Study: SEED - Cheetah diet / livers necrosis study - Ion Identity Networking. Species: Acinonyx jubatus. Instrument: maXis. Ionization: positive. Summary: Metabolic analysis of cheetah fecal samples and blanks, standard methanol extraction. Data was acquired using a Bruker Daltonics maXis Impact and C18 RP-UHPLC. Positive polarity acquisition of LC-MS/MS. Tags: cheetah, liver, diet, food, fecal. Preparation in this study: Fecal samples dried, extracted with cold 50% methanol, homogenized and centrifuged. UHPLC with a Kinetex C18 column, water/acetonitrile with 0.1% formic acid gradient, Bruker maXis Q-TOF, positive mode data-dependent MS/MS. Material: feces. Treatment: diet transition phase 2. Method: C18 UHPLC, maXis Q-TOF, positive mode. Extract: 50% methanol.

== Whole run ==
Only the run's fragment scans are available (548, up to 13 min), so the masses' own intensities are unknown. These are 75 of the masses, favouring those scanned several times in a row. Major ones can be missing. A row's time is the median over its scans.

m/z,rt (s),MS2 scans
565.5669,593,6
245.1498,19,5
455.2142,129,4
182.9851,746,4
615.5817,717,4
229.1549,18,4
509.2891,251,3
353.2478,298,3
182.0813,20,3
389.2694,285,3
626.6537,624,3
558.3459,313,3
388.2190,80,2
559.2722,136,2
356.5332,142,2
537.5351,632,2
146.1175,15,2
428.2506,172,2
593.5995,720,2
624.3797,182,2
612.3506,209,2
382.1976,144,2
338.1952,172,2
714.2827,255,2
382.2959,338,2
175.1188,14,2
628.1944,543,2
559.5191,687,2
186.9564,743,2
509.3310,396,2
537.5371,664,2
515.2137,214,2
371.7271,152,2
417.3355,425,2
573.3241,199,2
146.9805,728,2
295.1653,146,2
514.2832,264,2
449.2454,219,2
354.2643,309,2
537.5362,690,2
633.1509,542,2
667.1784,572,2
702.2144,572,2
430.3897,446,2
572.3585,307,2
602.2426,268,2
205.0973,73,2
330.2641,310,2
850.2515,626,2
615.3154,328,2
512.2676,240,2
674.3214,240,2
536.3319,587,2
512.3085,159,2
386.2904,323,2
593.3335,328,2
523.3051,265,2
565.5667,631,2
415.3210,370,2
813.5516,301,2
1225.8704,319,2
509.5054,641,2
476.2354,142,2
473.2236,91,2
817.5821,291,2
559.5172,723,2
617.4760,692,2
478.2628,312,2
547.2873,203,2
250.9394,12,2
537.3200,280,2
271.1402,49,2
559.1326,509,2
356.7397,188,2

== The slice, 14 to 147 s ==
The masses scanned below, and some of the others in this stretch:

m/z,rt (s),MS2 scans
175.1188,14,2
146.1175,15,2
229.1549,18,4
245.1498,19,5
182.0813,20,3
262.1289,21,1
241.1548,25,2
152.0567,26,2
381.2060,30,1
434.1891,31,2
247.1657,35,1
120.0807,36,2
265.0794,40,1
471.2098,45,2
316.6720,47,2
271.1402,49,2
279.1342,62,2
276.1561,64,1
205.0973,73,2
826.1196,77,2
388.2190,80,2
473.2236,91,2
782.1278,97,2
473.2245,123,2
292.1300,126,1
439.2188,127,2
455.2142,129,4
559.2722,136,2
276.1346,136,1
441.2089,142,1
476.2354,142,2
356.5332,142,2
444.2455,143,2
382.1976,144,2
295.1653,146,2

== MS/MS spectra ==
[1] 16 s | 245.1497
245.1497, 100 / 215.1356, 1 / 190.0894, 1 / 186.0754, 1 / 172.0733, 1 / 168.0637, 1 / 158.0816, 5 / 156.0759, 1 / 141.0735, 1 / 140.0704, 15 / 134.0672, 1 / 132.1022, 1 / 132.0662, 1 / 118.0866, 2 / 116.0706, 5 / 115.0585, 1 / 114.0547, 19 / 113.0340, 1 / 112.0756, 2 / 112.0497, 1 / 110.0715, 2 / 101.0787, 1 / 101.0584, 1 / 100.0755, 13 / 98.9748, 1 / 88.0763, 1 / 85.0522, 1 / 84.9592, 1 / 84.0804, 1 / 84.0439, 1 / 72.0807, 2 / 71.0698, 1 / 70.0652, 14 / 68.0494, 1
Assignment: C11H21N2O4+; most likely C11H21N2O4 as [M]+. No structure assigned. Confidence 0.91. Class: Carboxylic acids and derivatives.
Chance of each structure for C11H21N2O4 [M]+:
- C[N+](C)(C)C(CO)C(=O)N1CCCC1C(=O)O (in silico), p=0.18
- other, p=0.82
Peak assignments:
- 245.1497 C11H21N2O4+ precursor
- 186.0754 C8H12NO4+ (C3H9N lost)
- 158.0816 C7H12NO3+ (C4H9NO lost)
- 140.0704 C7H10NO2+
- 132.1022 C6H14NO2+
- 132.0662 C5H10NO3+
- 118.0866 C5H12NO2+
- 116.0706 C5H10NO2+
- 114.0547 C5H8NO2+
- 113.0340 C4H5N2O2+
- 112.0756 C6H10NO+
- 100.0755 C5H10NO+
- 84.0804 C5H10N+
- 84.0439 C4H6NO+
- 72.0807 C4H10N+
- 70.0652 C4H8N+
- 68.0494 C4H6N+

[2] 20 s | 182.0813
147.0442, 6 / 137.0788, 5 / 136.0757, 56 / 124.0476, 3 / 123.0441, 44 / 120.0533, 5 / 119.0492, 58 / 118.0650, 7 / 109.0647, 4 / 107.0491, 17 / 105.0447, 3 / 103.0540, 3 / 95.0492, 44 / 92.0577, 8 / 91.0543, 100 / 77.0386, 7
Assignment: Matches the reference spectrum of Tyrosine. Formula C9H11NO3, ion [M+H]+, structure NC(Cc1ccc(O)cc1)C(=O)O.
Peak assignments:
- 147.0442 C9H7O2+ (H2O + NH3 lost)
- 136.0757 C8H10NO+ tyrosine immonium
- 123.0441 C7H7O2+ (C2H5NO lost)
- 119.0492 C8H7O+ (CH5NO2 lost)
- 118.0650 C8H8N+ (CH2O2 + H2O lost)
- 109.0647 C7H9O+ (*Cc1ccc(O)cc1)
- 107.0491 C7H7O+ hydroxybenzyl
- 103.0540 C8H7+ (CH5NO3 lost)
- 95.0492 C6H7O+ (*c1ccc(O)cc1)
- 91.0543 C7H7+ benzyl/tropylium
- 77.0386 C6H5+ phenyl

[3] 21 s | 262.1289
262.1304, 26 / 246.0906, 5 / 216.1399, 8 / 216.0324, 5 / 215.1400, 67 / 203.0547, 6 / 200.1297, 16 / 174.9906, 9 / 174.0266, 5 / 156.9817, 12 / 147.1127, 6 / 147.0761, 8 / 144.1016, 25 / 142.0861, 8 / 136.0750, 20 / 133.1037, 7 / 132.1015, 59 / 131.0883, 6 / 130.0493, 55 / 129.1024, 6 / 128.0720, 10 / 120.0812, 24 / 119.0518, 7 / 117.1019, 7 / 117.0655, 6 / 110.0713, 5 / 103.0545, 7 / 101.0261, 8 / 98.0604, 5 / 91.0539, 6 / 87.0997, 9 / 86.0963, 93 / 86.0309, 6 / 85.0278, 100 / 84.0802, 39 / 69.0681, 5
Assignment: [M+H]+ of CAR 4:1;O2, C11H19NO6 (rule-based lipid annotation).
Peak assignments:
- 262.1304 C11H20NO6+ precursor
- 203.0547 C8H11O6+ (C3H9N lost)
- 144.1016 C7H14NO2+
- 142.0861 C7H12NO2+
- 136.0750 C8H10NO+
- 132.1015 C6H14NO2+
- 130.0493 C5H8NO3+
- 120.0812 C8H10N+
- 103.0545 C8H7+
- 98.0604 C5H8NO+
- 91.0539 C7H7+
- 86.0963 C5H12N+
- 85.0278 C4H5O2+
- 84.0802 C5H10N+

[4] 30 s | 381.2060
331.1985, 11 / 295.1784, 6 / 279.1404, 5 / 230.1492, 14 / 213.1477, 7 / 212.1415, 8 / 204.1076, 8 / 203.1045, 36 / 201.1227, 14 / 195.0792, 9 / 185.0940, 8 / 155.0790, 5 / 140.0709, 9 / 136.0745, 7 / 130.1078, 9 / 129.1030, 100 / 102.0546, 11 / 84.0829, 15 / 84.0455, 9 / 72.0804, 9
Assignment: By mass alone: 140.0709 C7H10NO2+, 102.0546 C4H8NO2+, 72.0804 C4H10N+. No confident formula. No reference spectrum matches.

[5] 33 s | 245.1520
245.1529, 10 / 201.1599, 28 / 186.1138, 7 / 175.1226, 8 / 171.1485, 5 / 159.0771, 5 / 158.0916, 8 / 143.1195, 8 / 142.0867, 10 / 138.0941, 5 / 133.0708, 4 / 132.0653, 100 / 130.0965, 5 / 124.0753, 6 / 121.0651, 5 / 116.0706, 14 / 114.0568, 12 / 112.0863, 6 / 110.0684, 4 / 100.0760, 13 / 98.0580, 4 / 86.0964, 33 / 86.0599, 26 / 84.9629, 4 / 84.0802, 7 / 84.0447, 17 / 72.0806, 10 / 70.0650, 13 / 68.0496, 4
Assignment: By mass alone: 121.0651 C8H9O+, 86.0964 C5H12N+, 84.0802 C5H10N+, 72.0806 C4H10N+, 70.0650 C4H8N+. Often a marker: 86.0964 (leucine or isoleucine immonium); isomers are possible. No confident formula. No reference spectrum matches.

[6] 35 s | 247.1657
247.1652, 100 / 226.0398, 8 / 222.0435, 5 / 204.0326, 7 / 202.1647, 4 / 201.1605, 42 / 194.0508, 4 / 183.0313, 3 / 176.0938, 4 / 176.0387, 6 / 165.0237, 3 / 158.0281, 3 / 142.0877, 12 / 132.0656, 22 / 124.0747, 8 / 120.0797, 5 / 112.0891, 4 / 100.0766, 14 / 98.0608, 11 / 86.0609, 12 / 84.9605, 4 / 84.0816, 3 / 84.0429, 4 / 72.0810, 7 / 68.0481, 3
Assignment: Ion formula probably C11H23N2O4+. Another ion of the same compound would help confirm this. Confidence 0.72.
Peak assignments:
- 247.1652 C11H23N2O4+ precursor
- 201.1605 C10H21N2O2+ (CH2O2 lost)
- 132.0656 C5H10NO3+
- 100.0766 C5H10NO+
- 98.0608 C5H8NO+
- 86.0609 C4H8NO+
- 84.0816 C5H10N+
- 72.0810 C4H10N+

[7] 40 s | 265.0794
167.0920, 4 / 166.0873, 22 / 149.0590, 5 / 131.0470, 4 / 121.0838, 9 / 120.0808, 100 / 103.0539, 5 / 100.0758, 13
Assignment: By mass alone: 100.0758 C5H10NO+. Ranked ion formulas (unconfirmed): C16H13N2S+ 0.15. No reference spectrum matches.

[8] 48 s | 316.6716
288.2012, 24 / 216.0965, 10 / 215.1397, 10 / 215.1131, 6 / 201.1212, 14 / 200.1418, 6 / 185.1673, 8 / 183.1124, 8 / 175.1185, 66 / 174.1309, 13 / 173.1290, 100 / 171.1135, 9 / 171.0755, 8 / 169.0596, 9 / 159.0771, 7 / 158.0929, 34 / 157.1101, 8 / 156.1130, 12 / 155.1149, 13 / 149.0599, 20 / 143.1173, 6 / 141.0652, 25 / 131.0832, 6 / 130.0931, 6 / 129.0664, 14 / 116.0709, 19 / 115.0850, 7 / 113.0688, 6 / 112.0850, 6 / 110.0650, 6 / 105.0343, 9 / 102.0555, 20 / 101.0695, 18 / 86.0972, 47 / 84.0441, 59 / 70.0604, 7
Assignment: By mass alone: 116.0709 C5H10NO2+, 102.0555 C4H8NO2+, 84.0441 C4H6NO+. Often a marker: 84.0441 (glutamate or glutamine fragment); isomers are possible. No confident formula. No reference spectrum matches.

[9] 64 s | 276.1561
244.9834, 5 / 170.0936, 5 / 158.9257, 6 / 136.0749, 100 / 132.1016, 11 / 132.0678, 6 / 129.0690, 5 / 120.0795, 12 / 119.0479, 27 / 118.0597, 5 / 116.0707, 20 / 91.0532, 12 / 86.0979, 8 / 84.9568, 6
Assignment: By mass alone: 132.1016 C6H14NO2+, 116.0707 C5H10NO2+. No confident formula. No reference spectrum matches.

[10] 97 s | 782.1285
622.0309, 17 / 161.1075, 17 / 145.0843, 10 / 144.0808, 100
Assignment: By mass alone: 161.1075 C10H13N2+, 144.0808 C10H10N+. No confident formula. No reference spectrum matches.

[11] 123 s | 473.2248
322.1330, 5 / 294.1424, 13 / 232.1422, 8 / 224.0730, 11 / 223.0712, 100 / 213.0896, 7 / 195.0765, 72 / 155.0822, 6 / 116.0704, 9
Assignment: By mass alone: 155.0822 C7H11N2O2+, 116.0704 C5H10NO2+. No confident formula. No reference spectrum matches.

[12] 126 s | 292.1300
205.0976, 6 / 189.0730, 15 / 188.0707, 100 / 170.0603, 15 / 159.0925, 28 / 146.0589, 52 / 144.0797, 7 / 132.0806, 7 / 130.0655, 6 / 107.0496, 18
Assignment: [M+H]+ of C14H17N3O4; a weak lead is NC(CO)C(=O)NC(Cc1c[nH]c2ccccc12)C(=O)O or something close to it. Confidence 0.57.
Peak assignments:
- 205.0976 C11H13N2O2+ (C3H5NO2 lost)
- 188.0707 C11H10NO2+
- 170.0603 C11H8NO+
- 159.0925 C10H11N2+
- 132.0806 C9H10N+
- 130.0655 C9H8N+
- 107.0496 C7H7O+

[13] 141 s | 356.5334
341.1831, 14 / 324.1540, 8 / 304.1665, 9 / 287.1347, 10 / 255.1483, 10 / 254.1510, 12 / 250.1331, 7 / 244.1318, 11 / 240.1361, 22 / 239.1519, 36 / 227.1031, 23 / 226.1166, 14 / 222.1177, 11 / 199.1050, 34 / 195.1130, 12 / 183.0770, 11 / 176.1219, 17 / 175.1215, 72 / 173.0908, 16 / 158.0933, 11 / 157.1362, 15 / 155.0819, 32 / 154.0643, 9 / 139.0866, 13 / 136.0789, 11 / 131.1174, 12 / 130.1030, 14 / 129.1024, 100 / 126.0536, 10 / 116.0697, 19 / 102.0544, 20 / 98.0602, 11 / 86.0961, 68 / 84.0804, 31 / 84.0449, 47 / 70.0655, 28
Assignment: By mass alone: 155.0819 C7H11N2O2+, 139.0866 C7H11N2O+, 129.1024 C6H13N2O+, 102.0544 C4H8NO2+, 98.0602 C5H8NO+, 86.0961 C5H12N+, 84.0804 C5H10N+, 84.0449 C4H6NO+, 70.0655 C4H8N+. Often a marker: 86.0961 (leucine or isoleucine immonium), 84.0804 (lysine or pipecolate immonium), 84.0449 (glutamate or glutamine fragment); isomers are possible. No confident formula. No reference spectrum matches.

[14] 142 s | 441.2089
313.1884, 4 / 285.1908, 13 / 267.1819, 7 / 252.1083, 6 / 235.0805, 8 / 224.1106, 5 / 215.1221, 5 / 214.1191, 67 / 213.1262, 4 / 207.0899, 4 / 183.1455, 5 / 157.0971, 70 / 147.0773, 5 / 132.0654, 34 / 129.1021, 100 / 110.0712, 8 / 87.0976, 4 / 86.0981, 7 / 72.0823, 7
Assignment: By mass alone: 157.0971 C7H13N2O2+, 132.0654 C5H10NO3+, 129.1021 C6H13N2O+, 110.0712 C5H8N3+. No confident formula. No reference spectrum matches.

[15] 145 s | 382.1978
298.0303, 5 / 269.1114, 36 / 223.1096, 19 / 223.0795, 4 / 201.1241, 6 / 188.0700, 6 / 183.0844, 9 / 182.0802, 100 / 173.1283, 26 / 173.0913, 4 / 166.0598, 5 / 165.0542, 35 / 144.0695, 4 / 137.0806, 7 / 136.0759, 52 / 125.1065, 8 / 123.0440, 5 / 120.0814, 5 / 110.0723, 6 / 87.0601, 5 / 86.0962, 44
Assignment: Ion formula C18H28N3O6+; adduct and structure open. Confidence 1.00. Class: Polypeptides.
Peak assignments:
- 201.1241 C9H17N2O3+
- 188.0700 C11H10NO2+
- 173.1283 C8H17N2O2+
- 173.0913 C7H13N2O3+
- 165.0542 C9H9O3+
- 136.0759 C8H10NO+
- 125.1065 C7H13N2+
- 123.0440 C7H7O2+
- 120.0814 C8H10N+
- 86.0962 C5H12N+

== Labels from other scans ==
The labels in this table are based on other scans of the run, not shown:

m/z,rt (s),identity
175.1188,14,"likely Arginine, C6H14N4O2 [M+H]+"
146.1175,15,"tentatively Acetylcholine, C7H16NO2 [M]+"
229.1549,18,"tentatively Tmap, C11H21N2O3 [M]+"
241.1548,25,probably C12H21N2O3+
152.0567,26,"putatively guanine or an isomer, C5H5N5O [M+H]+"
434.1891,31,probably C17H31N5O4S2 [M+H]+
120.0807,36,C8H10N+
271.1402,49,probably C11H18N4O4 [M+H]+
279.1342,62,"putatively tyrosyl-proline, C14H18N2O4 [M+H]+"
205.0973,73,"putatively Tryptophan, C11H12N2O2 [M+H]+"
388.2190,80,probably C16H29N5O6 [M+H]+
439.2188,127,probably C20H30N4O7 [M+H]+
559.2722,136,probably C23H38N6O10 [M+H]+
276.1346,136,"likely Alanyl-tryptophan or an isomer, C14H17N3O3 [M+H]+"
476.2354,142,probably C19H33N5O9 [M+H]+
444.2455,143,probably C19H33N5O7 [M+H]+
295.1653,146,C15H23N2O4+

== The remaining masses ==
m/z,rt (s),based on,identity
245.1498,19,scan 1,probably C11H21N2O4 [M]+
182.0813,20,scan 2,"putatively Tyrosine, C9H11NO3 [M+H]+"
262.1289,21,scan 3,"CAR 4:1;O2, C11H19NO6 [M+H]+"
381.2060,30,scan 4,unassigned
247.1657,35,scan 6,tentatively C11H23N2O4+
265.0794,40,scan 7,unassigned
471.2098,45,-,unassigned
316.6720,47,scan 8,unassigned
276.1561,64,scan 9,unassigned
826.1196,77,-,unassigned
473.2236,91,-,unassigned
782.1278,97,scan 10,unassigned
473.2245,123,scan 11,unassigned
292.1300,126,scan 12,"tentatively NC(CO)C(=O)NC(Cc1c[nH]c2ccccc12)C(=O)O or an isomer, C14H17N3O4 [M+H]+"
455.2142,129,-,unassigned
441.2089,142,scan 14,unassigned
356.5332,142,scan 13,unassigned
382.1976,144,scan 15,C18H28N3O6+